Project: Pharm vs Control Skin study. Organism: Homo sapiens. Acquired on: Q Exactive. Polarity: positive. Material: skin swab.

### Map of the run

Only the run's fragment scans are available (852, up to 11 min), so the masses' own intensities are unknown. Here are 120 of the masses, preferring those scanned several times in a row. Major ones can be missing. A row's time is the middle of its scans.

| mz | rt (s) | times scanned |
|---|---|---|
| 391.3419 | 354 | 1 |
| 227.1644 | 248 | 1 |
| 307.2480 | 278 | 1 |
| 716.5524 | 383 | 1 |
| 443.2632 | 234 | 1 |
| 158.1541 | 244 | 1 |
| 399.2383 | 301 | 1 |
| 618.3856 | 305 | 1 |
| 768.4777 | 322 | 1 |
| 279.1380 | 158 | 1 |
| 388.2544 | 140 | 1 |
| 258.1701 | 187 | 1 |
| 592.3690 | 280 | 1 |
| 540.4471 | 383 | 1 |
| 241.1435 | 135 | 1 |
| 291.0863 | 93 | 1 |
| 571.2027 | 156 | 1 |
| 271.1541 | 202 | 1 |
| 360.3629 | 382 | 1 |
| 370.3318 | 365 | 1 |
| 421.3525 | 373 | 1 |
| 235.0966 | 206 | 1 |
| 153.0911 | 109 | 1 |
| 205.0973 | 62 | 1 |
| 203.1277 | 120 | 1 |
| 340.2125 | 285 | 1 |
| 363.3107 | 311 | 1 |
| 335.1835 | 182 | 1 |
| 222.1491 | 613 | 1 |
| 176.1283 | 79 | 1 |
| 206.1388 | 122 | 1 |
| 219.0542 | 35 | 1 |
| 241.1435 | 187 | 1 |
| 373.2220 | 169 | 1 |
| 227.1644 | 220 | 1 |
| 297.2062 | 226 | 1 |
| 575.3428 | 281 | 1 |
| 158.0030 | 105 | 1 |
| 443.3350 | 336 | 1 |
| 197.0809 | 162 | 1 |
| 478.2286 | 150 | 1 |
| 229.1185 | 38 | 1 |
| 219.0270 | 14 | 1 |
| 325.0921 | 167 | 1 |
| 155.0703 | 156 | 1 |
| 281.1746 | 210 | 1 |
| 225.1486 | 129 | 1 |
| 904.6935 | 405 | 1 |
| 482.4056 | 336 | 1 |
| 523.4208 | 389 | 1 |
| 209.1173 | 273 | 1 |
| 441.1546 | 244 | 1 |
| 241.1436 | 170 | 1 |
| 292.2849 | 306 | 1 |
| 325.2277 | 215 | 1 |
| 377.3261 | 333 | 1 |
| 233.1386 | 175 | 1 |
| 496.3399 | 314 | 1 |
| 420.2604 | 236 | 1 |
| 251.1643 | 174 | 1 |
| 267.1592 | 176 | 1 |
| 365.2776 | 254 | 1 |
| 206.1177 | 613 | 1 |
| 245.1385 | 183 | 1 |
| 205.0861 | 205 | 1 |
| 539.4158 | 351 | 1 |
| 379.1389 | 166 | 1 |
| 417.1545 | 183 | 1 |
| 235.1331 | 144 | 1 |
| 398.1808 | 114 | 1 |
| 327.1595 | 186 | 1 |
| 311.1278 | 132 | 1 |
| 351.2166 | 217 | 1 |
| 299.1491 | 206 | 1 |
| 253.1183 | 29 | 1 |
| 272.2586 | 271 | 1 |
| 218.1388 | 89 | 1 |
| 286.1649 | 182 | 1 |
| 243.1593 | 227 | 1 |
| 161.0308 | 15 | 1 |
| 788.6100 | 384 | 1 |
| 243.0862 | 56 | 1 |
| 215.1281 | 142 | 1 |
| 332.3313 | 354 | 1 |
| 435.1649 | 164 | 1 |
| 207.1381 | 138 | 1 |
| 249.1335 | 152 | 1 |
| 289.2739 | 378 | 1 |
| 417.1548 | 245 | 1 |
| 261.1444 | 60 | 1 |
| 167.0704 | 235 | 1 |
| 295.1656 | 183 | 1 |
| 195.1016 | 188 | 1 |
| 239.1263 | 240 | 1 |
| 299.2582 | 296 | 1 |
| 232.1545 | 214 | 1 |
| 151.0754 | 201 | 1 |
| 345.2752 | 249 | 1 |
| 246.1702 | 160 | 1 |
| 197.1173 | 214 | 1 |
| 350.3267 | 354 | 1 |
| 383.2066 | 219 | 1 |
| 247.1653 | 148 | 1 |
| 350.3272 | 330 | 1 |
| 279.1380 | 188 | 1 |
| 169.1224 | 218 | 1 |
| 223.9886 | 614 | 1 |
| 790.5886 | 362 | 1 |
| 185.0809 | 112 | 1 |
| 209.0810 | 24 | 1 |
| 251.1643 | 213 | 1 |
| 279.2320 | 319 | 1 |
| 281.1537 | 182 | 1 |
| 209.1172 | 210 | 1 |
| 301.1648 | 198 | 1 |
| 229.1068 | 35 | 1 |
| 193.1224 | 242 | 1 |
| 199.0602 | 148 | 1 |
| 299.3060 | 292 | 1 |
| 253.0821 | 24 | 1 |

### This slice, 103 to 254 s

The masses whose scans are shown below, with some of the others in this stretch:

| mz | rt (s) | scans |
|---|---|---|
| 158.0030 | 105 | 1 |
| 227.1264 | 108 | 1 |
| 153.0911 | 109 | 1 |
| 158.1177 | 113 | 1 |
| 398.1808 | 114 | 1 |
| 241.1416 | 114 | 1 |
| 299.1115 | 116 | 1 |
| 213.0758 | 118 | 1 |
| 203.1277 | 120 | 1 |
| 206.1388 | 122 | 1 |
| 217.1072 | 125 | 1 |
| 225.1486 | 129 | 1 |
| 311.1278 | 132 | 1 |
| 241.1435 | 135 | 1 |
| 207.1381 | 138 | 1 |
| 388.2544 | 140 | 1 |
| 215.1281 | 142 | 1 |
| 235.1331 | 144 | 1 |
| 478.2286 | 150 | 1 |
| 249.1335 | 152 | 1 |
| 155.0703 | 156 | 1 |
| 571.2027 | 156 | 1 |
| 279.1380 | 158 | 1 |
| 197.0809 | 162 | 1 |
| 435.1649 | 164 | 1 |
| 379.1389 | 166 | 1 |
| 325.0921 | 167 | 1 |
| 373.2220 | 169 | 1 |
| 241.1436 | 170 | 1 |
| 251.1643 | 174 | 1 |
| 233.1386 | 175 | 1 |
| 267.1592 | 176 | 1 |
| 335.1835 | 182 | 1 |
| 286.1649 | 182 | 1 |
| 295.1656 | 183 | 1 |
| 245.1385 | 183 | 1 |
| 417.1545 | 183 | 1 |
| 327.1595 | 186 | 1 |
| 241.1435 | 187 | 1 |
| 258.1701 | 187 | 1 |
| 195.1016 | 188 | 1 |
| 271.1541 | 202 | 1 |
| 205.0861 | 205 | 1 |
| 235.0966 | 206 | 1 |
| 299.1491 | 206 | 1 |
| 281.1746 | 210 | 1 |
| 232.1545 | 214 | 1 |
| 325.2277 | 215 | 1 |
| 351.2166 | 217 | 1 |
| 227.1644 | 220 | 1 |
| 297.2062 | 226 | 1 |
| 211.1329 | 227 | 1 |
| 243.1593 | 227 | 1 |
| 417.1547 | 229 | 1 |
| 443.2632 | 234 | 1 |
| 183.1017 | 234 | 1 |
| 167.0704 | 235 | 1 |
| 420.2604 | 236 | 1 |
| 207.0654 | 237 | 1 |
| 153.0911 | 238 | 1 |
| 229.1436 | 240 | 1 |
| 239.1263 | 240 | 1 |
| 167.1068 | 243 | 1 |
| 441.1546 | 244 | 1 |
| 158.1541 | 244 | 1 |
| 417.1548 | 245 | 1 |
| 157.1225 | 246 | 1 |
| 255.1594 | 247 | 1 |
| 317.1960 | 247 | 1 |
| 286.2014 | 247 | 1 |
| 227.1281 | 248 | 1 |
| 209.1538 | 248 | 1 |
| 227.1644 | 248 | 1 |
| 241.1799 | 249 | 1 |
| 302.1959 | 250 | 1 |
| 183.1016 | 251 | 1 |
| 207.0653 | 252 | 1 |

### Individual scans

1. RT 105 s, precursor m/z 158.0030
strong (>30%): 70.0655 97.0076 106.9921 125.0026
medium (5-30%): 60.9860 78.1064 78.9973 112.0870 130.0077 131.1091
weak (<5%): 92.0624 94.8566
Unassigned.

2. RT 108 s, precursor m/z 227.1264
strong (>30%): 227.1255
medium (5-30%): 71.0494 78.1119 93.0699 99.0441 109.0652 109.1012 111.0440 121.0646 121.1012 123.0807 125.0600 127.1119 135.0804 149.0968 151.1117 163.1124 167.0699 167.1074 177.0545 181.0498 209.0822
Best ion formula, uncertain: C10H20NaO4+. The call may need more than this one scan.
Peak assignments: m/z 71.0494 C4H7O+; m/z 93.0699 C7H9+; m/z 99.0441 C5H7O2+; m/z 109.0652 C7H9O+; m/z 109.1012 C8H13+; m/z 111.0440 C6H7O2+; m/z 121.0646 C8H9O+; m/z 121.1012 C9H13+; m/z 123.0807 C8H11O+; m/z 125.0600 C7H9O2+; m/z 127.1119 C8H15O+; m/z 135.0804 C9H11O+; m/z 149.0968 C10H13O+; m/z 151.1117 C10H15O+; m/z 167.1074 C10H15O2+; m/z 227.1255 precursor

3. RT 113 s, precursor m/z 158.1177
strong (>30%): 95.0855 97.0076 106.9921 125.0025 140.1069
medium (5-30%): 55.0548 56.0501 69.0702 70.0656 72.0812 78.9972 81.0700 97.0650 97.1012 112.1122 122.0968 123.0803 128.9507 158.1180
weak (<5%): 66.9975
The ion is C8H16NO2+. Some main peaks are unassigned, so the spectrum may be mixed.

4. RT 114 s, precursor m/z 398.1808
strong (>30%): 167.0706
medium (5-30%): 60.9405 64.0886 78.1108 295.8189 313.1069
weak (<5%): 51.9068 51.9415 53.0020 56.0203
Best ion formula, uncertain: C19H28NO8+.
Peak assignments: m/z 53.0020 C3HO+; m/z 167.0706 C9H11O3+; m/z 313.1069 C18H17O5+

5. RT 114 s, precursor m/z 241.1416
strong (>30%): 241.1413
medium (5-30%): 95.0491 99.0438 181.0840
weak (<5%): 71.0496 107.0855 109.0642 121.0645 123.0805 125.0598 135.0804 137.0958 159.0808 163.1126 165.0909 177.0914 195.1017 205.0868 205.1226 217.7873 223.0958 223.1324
Best ion formula, uncertain: C11H22NaO4+. This scan alone may not settle the call.
Peak assignments: m/z 71.0496 C4H7O+; m/z 95.0491 C6H7O+; m/z 99.0438 C5H7O2+; m/z 107.0855 C8H11+; m/z 109.0642 C7H9O+; m/z 121.0645 C8H9O+; m/z 123.0805 C8H11O+; m/z 125.0598 C7H9O2+; m/z 135.0804 C9H11O+; m/z 137.0958 C9H13O+; m/z 163.1126 C11H15O+; m/z 181.0840 C8H14NaO3+ loss of C3H8O; m/z 241.1413 precursor

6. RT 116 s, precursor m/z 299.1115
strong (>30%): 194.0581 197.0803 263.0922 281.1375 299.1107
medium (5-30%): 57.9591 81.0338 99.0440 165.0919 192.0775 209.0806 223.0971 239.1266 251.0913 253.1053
Best ion formula, uncertain: C14H19O7+. This scan alone may not settle the call.
Peak assignments: m/z 81.0338 C5H5O+; m/z 99.0440 C5H7O2+; m/z 165.0919 C10H13O2+; m/z 192.0775 C11H12O3+•; m/z 194.0581 C10H10O4+•; m/z 197.0803 C10H13O4+; m/z 209.0806 C11H13O4+ loss of C3H6O3; m/z 223.0971 C12H15O4+ loss of C2H4O3; m/z 251.0913 C13H15O5+ loss of CH4O2; m/z 263.0922 C14H15O5+ loss of 2 H2O; m/z 299.1107 precursor

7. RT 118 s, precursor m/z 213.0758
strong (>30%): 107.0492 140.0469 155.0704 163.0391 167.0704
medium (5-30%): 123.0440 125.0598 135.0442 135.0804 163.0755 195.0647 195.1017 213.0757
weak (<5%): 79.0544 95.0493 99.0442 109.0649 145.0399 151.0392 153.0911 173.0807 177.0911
Likely Danielone, COc1cc(C(=O)CO)cc(OC)c1O (C10H12O5, [M+H]+).
Candidates for C10H12O5 [M+H]+, with the chance of each: Danielone, COc1cc(C(=O)CO)cc(OC)c1O, p=0.74; something else, p=0.26
Peak assignments: m/z 95.0493 C6H7O+; m/z 107.0492 C7H7O+; m/z 123.0440 C7H7O2+ loss of C3H6O3; m/z 125.0598 C7H9O2+ loss of C3H4O3; m/z 135.0442 C8H7O2+ methylenedioxybenzyl or methoxybenzoyl; m/z 135.0804 C9H11O+ loss of CH2O4; m/z 140.0469 C7H8O3+•; m/z 155.0704 C8H11O3+ loss of C2H2O2; m/z 163.0391 C9H7O3+; m/z 167.0704 C9H11O3+ loss of CH2O2; m/z 195.0647 C10H11O4+ loss of H2O; m/z 213.0757 precursor

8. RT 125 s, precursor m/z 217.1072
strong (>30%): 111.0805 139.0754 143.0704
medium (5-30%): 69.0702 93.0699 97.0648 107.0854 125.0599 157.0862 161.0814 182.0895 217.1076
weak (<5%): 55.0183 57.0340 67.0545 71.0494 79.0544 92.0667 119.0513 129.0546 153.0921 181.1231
Best ion formula, uncertain: C10H17O5+.
Peak assignments: m/z 55.0183 C3H3O+; m/z 57.0340 C3H5O+; m/z 69.0702 C5H9+; m/z 79.0544 C6H7+; m/z 93.0699 C7H9+; m/z 97.0648 C6H9O+; m/z 107.0854 C8H11+; m/z 111.0805 C7H11O+; m/z 125.0599 C7H9O2+ loss of C3H8O3; m/z 139.0754 C8H11O2+ loss of C2H6O3; m/z 143.0704 C7H11O3+ loss of C3H6O2; m/z 157.0862 C8H13O3+ loss of C2H4O2; m/z 161.0814 C7H13O4+ loss of C3H4O; m/z 217.1076 precursor

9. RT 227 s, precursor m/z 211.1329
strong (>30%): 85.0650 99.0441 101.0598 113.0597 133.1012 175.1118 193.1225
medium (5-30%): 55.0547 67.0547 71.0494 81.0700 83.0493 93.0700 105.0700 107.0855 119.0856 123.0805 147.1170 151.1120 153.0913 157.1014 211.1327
The ion is C12H19O3+.
Peak assignments: m/z 55.0547 C4H7+; m/z 67.0547 C5H7+; m/z 71.0494 C4H7O+; m/z 81.0700 C6H9+; m/z 83.0493 C5H7O+; m/z 85.0650 C5H9O+; m/z 93.0700 C7H9+; m/z 99.0441 C5H7O2+; m/z 101.0598 C5H9O2+; m/z 105.0700 C8H9+; m/z 107.0855 C8H11+; m/z 113.0597 C6H9O2+ loss of C6H10O; m/z 119.0856 C9H11+ loss of C3H8O3; m/z 123.0805 C8H11O+ loss of C4H8O2; m/z 133.1012 C10H13+ loss of C2H6O3; m/z 147.1170 C11H15+ loss of CH2O2 + H2O; m/z 151.1120 C10H15O+ loss of C2H4O2; m/z 153.0913 C9H13O2+ loss of C3H6O; m/z 157.1014 C12H13+ loss of 3 H2O; m/z 175.1118 C12H15O+ loss of 2 H2O; m/z 193.1225 C12H17O2+ loss of H2O; m/z 211.1327 precursor

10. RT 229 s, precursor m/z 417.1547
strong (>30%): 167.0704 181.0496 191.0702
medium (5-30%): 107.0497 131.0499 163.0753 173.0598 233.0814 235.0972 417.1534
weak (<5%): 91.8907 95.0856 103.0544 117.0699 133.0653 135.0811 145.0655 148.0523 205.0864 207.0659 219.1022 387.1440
The ion is C22H25O8+. Likely class: Furanoid lignans.
Peak assignments: m/z 107.0497 C7H7O+; m/z 117.0699 C9H9+; m/z 131.0499 C9H7O+; m/z 145.0655 C10H9O+; m/z 163.0753 C10H11O2+; m/z 167.0704 C9H11O3+; m/z 173.0598 C11H9O2+; m/z 181.0496 C9H9O4+; m/z 191.0702 C11H11O3+; m/z 205.0864 C12H13O3+; m/z 233.0814 C13H13O4+; m/z 235.0972 C13H15O4+; m/z 387.1440 C21H23O7+ loss of CH2O; m/z 417.1534 precursor

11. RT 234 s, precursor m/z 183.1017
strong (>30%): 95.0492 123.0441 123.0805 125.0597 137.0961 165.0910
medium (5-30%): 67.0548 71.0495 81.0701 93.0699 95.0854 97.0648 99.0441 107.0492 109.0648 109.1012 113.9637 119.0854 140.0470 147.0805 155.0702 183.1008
The ion is C10H15O3+.
Peak assignments: m/z 67.0548 C5H7+; m/z 71.0495 C4H7O+; m/z 81.0701 C6H9+; m/z 93.0699 C7H9+ loss of C3H6O3; m/z 95.0492 C6H7O+ loss of C4H8O2; m/z 95.0854 C7H11+ loss of C3H4O3; m/z 97.0648 C6H9O+ loss of C4H6O2; m/z 99.0441 C5H7O2+ loss of C5H8O; m/z 107.0492 C7H7O+ loss of C3H8O2; m/z 109.0648 C7H9O+ loss of C3H6O2; m/z 109.1012 C8H13+ loss of C2H2O3; m/z 119.0854 C9H11+ loss of CH2O2 + H2O; m/z 123.0441 C7H7O2+ loss of C3H8O; m/z 123.0805 C8H11O+ loss of C2H4O2; m/z 125.0597 C7H9O2+ loss of C3H6O; m/z 137.0961 C9H13O+ loss of CH2O2; m/z 140.0470 C7H8O3+•; m/z 147.0805 C10H11O+ loss of 2 H2O; m/z 155.0702 C8H11O3+ loss of C2H4; m/z 165.0910 C10H13O2+ loss of H2O; m/z 183.1008 precursor

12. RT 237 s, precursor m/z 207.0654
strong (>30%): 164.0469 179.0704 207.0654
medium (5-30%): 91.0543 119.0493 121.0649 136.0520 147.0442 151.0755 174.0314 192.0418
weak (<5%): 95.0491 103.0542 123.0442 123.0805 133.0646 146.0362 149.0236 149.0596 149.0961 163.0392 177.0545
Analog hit: 3,4-Dimethoxycinnamic acid | COc1ccc(C=CC(=O)O)cc1OC | [M+H-H2O]+ | delta +15.9949 | +O. Ion formula C11H11O4+. The link is tentative.
Peak assignments: m/z 91.0543 C7H7+; m/z 95.0491 C6H7O+; m/z 103.0542 C8H7+; m/z 119.0493 C8H7O+ loss of C3H4O3; m/z 121.0649 C8H9O+ loss of C3H2O3; m/z 123.0442 C7H7O2+ loss of C4H4O2; m/z 133.0646 C9H9O+ loss of C2H2O3; m/z 136.0520 C8H8O2+•; m/z 147.0442 C9H7O2+ loss of C2H4O2; m/z 149.0236 C8H5O3+ loss of C3H6O; m/z 149.0596 C9H9O2+ loss of C2H2O2; m/z 151.0755 C9H11O2+ loss of C2O2; m/z 163.0392 C9H7O3+ loss of C2H4O; m/z 164.0469 C9H8O3+•; m/z 177.0545 C10H9O3+ loss of CH2O; m/z 179.0704 C10H11O3+ loss of CO; m/z 192.0418 C10H8O4+•; m/z 207.0654 precursor

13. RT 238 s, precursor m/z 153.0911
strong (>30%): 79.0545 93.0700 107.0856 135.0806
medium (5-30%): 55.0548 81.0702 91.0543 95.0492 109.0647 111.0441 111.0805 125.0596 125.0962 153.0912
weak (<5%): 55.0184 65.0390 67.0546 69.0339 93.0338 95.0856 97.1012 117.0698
The ion is C9H13O2+.
Peak assignments: m/z 55.0184 C3H3O+ loss of C6H10O; m/z 55.0548 C4H7+ loss of C5H6O2; m/z 67.0546 C5H7+ loss of C4H6O2; m/z 79.0545 C6H7+ loss of C3H6O2; m/z 81.0702 C6H9+ loss of C3H4O2; m/z 91.0543 C7H7+ loss of C2H6O2; m/z 93.0700 C7H9+ loss of C2H4O2; m/z 95.0492 C6H7O+ loss of C3H6O; m/z 97.1012 C7H13+ loss of C2O2; m/z 107.0856 C8H11+ loss of CH2O2; m/z 109.0647 C7H9O+ loss of C2H4O; m/z 111.0441 C6H7O2+ loss of C3H6; m/z 111.0805 C7H11O+ loss of C2H2O; m/z 117.0698 C9H9+ loss of 2 H2O; m/z 125.0596 C7H9O2+ loss of C2H4; m/z 125.0962 C8H13O+ loss of CO; m/z 135.0806 C9H11O+ loss of H2O; m/z 153.0912 precursor

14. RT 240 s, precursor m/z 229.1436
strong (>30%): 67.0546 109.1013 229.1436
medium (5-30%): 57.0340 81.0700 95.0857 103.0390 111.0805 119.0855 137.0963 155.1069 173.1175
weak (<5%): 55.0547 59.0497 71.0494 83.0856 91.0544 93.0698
Ion C12H21O4+, likely [M+H]+ of C12H20O4; structure open.
Peak assignments: m/z 57.0340 C3H5O+; m/z 59.0497 C3H7O+; m/z 67.0546 C5H7+; m/z 81.0700 C6H9+; m/z 83.0856 C6H11+; m/z 91.0544 C7H7+; m/z 95.0857 C7H11+; m/z 103.0390 C4H7O3+; m/z 109.1013 C8H13+; m/z 111.0805 C7H11O+; m/z 119.0855 C9H11+; m/z 137.0963 C9H13O+ loss of C3H8O3; m/z 155.1069 C9H15O2+ loss of C3H6O2; m/z 173.1175 C9H17O3+ loss of C3H4O; m/z 229.1436 precursor

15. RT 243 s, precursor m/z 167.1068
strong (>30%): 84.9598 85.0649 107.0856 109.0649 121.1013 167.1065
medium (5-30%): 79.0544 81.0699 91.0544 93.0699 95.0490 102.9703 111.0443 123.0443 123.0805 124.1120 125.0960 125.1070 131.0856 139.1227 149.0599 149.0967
The ion is C10H15O2+.
Peak assignments: m/z 79.0544 C6H7+ loss of C4H8O2; m/z 81.0699 C6H9+ loss of C4H6O2; m/z 85.0649 C5H9O+ loss of C5H6O; m/z 91.0544 C7H7+ loss of C3H8O2; m/z 93.0699 C7H9+ loss of C3H6O2; m/z 95.0490 C6H7O+ loss of C4H8O; m/z 107.0856 C8H11+ loss of C2H4O2; m/z 109.0649 C7H9O+ loss of C3H6O; m/z 111.0443 C6H7O2+ loss of C4H8; m/z 121.1013 C9H13+ loss of CH2O2; m/z 123.0443 C7H7O2+ loss of C3H8; m/z 123.0805 C8H11O+ loss of C2H4O; m/z 125.0960 C8H13O+ loss of C2H2O; m/z 131.0856 C10H11+ loss of 2 H2O; m/z 149.0967 C10H13O+ loss of H2O; m/z 167.1065 precursor

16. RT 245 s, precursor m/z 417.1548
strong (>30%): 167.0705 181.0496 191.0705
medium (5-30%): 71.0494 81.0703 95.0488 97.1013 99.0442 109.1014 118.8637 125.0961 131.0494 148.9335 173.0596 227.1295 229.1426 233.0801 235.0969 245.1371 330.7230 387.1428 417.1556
The ion is C22H25O8+. Likely class: Furanoid lignans.
Peak assignments: m/z 71.0494 C4H7O+; m/z 81.0703 C6H9+; m/z 95.0488 C6H7O+; m/z 97.1013 C7H13+; m/z 99.0442 C5H7O2+; m/z 109.1014 C8H13+; m/z 125.0961 C8H13O+; m/z 131.0494 C9H7O+; m/z 167.0705 C9H11O3+; m/z 173.0596 C11H9O2+; m/z 181.0496 C9H9O4+; m/z 191.0705 C11H11O3+; m/z 235.0969 C13H15O4+; m/z 417.1556 precursor

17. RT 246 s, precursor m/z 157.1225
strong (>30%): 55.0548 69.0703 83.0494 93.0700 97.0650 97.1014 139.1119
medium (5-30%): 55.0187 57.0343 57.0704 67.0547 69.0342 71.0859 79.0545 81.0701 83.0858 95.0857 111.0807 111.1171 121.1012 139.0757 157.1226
Ion C9H17O2+, likely [M+H]+ of C9H16O2; structure open. Likely class: Lactones.
Candidates for C9H16O2 [M+H]+, with the chance of each: Hept-trans-2-en-1-yl acetate, CCCCC=CCOC(C)=O, p=0.07; hex-2-en-1-yl propanoate, CCCC=CCOC(=O)CC, p=0.06; Delta-nonalactone, CCCCC1CCCC(=O)O1, p=0.04; Allyl hexanoate, C=CCOC(=O)CCCCC, p=0.03; something else, p=0.80
Peak assignments: m/z 55.0187 C3H3O+; m/z 55.0548 C4H7+; m/z 57.0343 C3H5O+; m/z 57.0704 C4H9+; m/z 67.0547 C5H7+ loss of C4H10O2; m/z 69.0342 C4H5O+ loss of C5H12O; m/z 69.0703 C5H9+ loss of C4H8O2; m/z 71.0859 C5H11+ loss of C4H6O2; m/z 79.0545 C6H7+; m/z 81.0701 C6H9+ loss of C3H8O2; m/z 83.0494 C5H7O+ loss of C4H10O; m/z 83.0858 C6H11+ loss of C3H6O2; m/z 93.0700 C7H9+; m/z 95.0857 C7H11+ loss of C2H6O2; m/z 97.0650 C6H9O+ loss of C3H8O; m/z 97.1014 C7H13+ loss of C2H4O2; m/z 111.0807 C7H11O+ loss of C2H6O; m/z 111.1171 C8H15+ loss of CH2O2; m/z 121.1012 C9H13+ loss of 2 H2O; m/z 139.1119 C9H15O+ loss of H2O; m/z 157.1226 precursor

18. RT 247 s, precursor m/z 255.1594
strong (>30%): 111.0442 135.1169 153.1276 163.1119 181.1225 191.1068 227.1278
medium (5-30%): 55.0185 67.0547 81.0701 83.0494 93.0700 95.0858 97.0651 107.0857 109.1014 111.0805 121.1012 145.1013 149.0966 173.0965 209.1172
The ion is C14H23O4+.
Peak assignments: m/z 55.0185 C3H3O+; m/z 67.0547 C5H7+; m/z 81.0701 C6H9+; m/z 83.0494 C5H7O+; m/z 93.0700 C7H9+; m/z 95.0858 C7H11+; m/z 97.0651 C6H9O+; m/z 107.0857 C8H11+; m/z 109.1014 C8H13+; m/z 111.0442 C6H7O2+; m/z 111.0805 C7H11O+; m/z 121.1012 C9H13+; m/z 135.1169 C10H15+; m/z 145.1013 C11H13+; m/z 149.0966 C10H13O+; m/z 153.1276 C10H17O+; m/z 163.1119 C11H15O+ loss of C3H8O3; m/z 173.0965 C12H13O+; m/z 181.1225 C11H17O2+ loss of C3H6O2; m/z 191.1068 C12H15O2+; m/z 209.1172 C12H17O3+ loss of C2H6O; m/z 227.1278 C12H19O4+ loss of C2H4

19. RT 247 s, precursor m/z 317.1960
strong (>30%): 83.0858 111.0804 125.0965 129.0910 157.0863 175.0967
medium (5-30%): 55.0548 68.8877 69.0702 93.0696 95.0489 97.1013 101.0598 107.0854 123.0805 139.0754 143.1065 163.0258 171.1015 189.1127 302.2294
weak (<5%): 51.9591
Ion C16H29O6+, likely [M+H]+ of C16H28O6; structure open.
Candidates for C16H28O6 [M+H]+, with the chance of each: O=C(O)CCCCCCCOC(=O)CCCCCCC(=O)O (in silico), p=0.14; CCC(CCCC(=O)O)COC(=O)CCCCCCC(=O)O (in silico), p=0.04; something else, p=0.82
Peak assignments: m/z 55.0548 C4H7+; m/z 69.0702 C5H9+; m/z 83.0858 C6H11+; m/z 93.0696 C7H9+; m/z 95.0489 C6H7O+; m/z 97.1013 C7H13+; m/z 101.0598 C5H9O2+; m/z 107.0854 C8H11+; m/z 111.0804 C7H11O+; m/z 123.0805 C8H11O+; m/z 125.0965 C8H13O+; m/z 129.0910 C7H13O2+; m/z 139.0754 C8H11O2+; m/z 143.1065 C8H15O2+; m/z 157.0863 C8H13O3+; m/z 171.1015 C9H15O3+; m/z 175.0967 C8H15O4+; m/z 189.1127 C9H17O4+

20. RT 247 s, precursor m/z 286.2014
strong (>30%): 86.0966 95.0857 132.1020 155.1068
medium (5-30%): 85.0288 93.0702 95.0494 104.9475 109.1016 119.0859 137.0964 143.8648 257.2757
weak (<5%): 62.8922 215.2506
The ion is C15H28NO4+.
Peak assignments: m/z 85.0288 C4H5O2+; m/z 86.0966 C5H12N+; m/z 93.0702 C7H9+; m/z 95.0494 C6H7O+; m/z 95.0857 C7H11+; m/z 109.1016 C8H13+; m/z 119.0859 C9H11+; m/z 132.1020 C6H14NO2+; m/z 137.0964 C9H13O+; m/z 155.1068 C9H15O2+

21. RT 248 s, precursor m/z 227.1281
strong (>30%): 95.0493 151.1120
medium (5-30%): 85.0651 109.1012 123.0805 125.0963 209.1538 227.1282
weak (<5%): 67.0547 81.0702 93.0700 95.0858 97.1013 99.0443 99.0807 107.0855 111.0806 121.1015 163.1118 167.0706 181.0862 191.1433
The ion is C12H19O4+.
Peak assignments: m/z 85.0651 C5H9O+; m/z 93.0700 C7H9+; m/z 95.0493 C6H7O+; m/z 99.0443 C5H7O2+; m/z 107.0855 C8H11+; m/z 109.1012 C8H13+; m/z 123.0805 C8H11O+; m/z 125.0963 C8H13O+; m/z 151.1120 C10H15O+ loss of C2H4O3; m/z 227.1282 precursor

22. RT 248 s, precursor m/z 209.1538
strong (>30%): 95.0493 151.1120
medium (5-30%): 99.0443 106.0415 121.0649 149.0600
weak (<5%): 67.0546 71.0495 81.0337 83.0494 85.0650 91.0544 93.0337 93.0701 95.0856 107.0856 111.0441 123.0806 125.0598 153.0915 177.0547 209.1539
The ion is C13H21O2+.
Peak assignments: m/z 93.0701 C7H9+; m/z 95.0493 C6H7O+; m/z 99.0443 C5H7O2+; m/z 121.0649 C8H9O+ loss of C5H12O; m/z 151.1120 C10H15O+ loss of C3H6O; m/z 209.1539 precursor

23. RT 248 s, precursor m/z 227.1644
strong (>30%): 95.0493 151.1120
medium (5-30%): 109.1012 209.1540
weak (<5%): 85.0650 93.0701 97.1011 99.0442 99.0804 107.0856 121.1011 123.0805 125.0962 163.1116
The ion is C13H23O3+.
Peak assignments: m/z 95.0493 C6H7O+; m/z 109.1012 C8H13+; m/z 151.1120 C10H15O+ loss of C3H8O2; m/z 209.1540 C13H21O2+ loss of H2O

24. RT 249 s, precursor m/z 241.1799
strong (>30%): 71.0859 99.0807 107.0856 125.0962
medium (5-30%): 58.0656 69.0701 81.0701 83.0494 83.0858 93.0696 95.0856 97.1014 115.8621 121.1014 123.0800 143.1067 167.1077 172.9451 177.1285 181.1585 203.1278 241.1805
The ion is C14H25O3+.
Peak assignments: m/z 69.0701 C5H9+; m/z 71.0859 C5H11+; m/z 81.0701 C6H9+; m/z 83.0494 C5H7O+; m/z 83.0858 C6H11+; m/z 93.0696 C7H9+; m/z 95.0856 C7H11+; m/z 97.1014 C7H13+; m/z 99.0807 C6H11O+; m/z 107.0856 C8H11+; m/z 121.1014 C9H13+; m/z 123.0800 C8H11O+; m/z 125.0962 C8H13O+; m/z 143.1067 C8H15O2+ loss of C6H10O; m/z 167.1077 C10H15O2+ loss of C4H10O; m/z 177.1285 C12H17O+; m/z 181.1585 C12H21O+ loss of C2H4O2; m/z 241.1805 precursor

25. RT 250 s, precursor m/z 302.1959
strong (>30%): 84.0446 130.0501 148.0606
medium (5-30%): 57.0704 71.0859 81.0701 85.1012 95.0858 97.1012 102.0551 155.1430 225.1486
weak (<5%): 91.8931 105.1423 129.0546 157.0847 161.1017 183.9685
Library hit: Glu-C10:0; C15H27NO5; [M+H]+; CCCCCCCCCC(=O)NC(CCC(=O)O)C(=O)O. No standard was run, so an isomer is possible.
Peak assignments: m/z 57.0704 C4H9+; m/z 71.0859 C5H11+; m/z 81.0701 C6H9+; m/z 84.0446 C4H6NO+; m/z 85.1012 C6H13+; m/z 95.0858 C7H11+; m/z 102.0551 C4H8NO2+; m/z 130.0501 C5H8NO3+; m/z 148.0606 C5H10NO4+; m/z 155.1430 C10H19O+

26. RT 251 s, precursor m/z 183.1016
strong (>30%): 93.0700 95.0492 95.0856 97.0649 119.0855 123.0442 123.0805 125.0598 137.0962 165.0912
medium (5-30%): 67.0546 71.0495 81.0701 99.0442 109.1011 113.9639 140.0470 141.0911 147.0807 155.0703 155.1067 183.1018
The ion is C10H15O3+.
Peak assignments: m/z 67.0546 C5H7+; m/z 71.0495 C4H7O+; m/z 81.0701 C6H9+; m/z 93.0700 C7H9+ loss of C3H6O3; m/z 95.0492 C6H7O+ loss of C4H8O2; m/z 95.0856 C7H11+ loss of C3H4O3; m/z 97.0649 C6H9O+ loss of C4H6O2; m/z 99.0442 C5H7O2+ loss of C5H8O; m/z 109.1011 C8H13+ loss of C2H2O3; m/z 119.0855 C9H11+ loss of CH2O2 + H2O; m/z 123.0442 C7H7O2+ loss of C3H8O; m/z 123.0805 C8H11O+ loss of C2H4O2; m/z 125.0598 C7H9O2+ loss of C3H6O; m/z 137.0962 C9H13O+ loss of CH2O2; m/z 140.0470 C7H8O3+•; m/z 141.0911 C8H13O2+ loss of C2H2O; m/z 147.0807 C10H11O+ loss of 2 H2O; m/z 155.0703 C8H11O3+ loss of C2H4; m/z 155.1067 C9H15O2+ loss of CO; m/z 165.0912 C10H13O2+ loss of H2O; m/z 183.1018 precursor

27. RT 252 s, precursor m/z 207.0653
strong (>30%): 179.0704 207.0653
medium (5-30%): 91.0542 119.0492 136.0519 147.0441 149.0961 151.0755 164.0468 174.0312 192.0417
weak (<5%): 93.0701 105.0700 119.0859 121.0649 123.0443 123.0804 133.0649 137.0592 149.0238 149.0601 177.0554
Ion C11H11O4+, likely [M+H]+ of C11H10O4; structure open.
Peak assignments: m/z 91.0542 C7H7+; m/z 93.0701 C7H9+; m/z 105.0700 C8H9+; m/z 119.0492 C8H7O+ loss of C3H4O3; m/z 119.0859 C9H11+ loss of C2O4; m/z 121.0649 C8H9O+ loss of C3H2O3; m/z 123.0443 C7H7O2+ loss of C4H4O2; m/z 123.0804 C8H11O+ loss of C3O3; m/z 133.0649 C9H9O+ loss of C2H2O3; m/z 136.0519 C8H8O2+•; m/z 137.0592 C8H9O2+ loss of C3H2O2; m/z 147.0441 C9H7O2+ loss of C2H4O2; m/z 149.0238 C8H5O3+ loss of C3H6O; m/z 149.0601 C9H9O2+ loss of C2H2O2; m/z 151.0755 C9H11O2+ loss of C2O2; m/z 164.0468 C9H8O3+•; m/z 174.0312 C10H6O3+•; m/z 177.0554 C10H9O3+ loss of CH2O; m/z 179.0704 C10H11O3+ loss of CO; m/z 192.0417 C10H8O4+•; m/z 207.0653 precursor

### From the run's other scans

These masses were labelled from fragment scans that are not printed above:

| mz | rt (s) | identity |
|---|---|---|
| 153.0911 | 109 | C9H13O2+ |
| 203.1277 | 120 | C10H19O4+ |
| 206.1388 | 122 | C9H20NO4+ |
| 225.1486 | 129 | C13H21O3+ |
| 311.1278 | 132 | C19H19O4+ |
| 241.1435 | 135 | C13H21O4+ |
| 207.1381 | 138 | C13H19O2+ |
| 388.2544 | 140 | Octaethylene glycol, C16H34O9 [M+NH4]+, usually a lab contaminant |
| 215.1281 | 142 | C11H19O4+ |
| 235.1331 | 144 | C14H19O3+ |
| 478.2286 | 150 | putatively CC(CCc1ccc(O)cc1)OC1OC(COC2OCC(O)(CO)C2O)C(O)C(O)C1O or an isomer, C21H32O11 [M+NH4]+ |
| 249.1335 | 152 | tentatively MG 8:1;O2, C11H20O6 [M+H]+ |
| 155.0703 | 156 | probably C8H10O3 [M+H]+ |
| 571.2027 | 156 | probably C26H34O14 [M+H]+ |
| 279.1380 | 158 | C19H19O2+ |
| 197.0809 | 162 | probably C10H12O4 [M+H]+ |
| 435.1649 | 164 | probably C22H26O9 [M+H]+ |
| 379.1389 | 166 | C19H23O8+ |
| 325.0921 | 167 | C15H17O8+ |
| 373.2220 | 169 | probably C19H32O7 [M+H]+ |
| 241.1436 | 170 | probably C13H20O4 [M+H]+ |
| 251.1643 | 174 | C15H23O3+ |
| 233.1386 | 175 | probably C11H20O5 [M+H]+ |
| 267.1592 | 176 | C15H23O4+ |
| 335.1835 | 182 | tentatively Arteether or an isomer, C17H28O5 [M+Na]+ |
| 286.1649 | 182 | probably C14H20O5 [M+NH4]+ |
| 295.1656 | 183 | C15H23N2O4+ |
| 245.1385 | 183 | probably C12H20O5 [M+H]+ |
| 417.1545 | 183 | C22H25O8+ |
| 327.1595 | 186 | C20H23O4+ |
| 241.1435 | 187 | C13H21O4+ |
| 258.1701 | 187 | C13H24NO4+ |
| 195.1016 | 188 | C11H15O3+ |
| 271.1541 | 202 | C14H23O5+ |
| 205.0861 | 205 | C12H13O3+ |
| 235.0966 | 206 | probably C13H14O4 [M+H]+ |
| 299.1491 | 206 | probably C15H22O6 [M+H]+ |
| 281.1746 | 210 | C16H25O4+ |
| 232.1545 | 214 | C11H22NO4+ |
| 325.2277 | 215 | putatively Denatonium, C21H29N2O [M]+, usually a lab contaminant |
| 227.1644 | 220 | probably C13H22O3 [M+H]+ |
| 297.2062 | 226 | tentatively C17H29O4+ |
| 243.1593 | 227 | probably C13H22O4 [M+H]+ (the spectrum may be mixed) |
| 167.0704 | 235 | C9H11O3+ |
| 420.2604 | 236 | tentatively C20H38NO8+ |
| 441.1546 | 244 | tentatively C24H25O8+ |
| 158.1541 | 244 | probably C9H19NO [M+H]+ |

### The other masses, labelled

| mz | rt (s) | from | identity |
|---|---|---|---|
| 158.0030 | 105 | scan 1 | unknown |
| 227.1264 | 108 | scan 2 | tentatively C10H20NaO4+ |
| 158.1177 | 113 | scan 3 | probably C8H16NO2+ (the spectrum may be mixed) |
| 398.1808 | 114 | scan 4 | tentatively C19H28NO8+ |
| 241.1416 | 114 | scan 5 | tentatively C11H22NaO4+ |
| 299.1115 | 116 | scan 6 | tentatively C14H19O7+ |
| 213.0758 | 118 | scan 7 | likely Danielone, C10H12O5 [M+H]+ |
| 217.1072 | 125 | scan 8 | tentatively C10H17O5+ |
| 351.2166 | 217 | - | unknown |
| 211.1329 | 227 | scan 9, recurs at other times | C12H19O3+ (perhaps background, or a peak's tail) |
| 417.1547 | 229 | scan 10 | C22H25O8+ |
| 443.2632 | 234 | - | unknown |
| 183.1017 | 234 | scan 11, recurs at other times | C10H15O3+ (perhaps background, or a peak's tail) |
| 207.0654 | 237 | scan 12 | C11H11O4+ |
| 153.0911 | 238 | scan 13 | C9H13O2+ |
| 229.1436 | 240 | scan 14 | probably C12H20O4 [M+H]+ |
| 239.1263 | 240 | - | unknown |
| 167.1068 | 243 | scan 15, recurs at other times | C10H15O2+ (perhaps background, or a peak's tail) |
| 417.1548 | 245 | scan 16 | C22H25O8+ |
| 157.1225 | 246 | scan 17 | probably C9H16O2 [M+H]+ |
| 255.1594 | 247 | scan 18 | C14H23O4+ |
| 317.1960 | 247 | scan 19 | probably C16H28O6 [M+H]+ |
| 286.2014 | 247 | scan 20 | C15H28NO4+ |
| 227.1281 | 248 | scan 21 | C12H19O4+ |
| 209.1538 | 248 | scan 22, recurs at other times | C13H21O2+ (perhaps background, or a peak's tail) |
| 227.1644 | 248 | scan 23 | C13H23O3+ |
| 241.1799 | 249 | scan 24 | C14H25O3+ |
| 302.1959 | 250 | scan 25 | putatively Glu-C10:0, C15H27NO5 [M+H]+ |
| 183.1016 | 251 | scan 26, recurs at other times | C10H15O3+ (perhaps background, or a peak's tail) |
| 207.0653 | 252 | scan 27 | probably C11H10O4 [M+H]+ |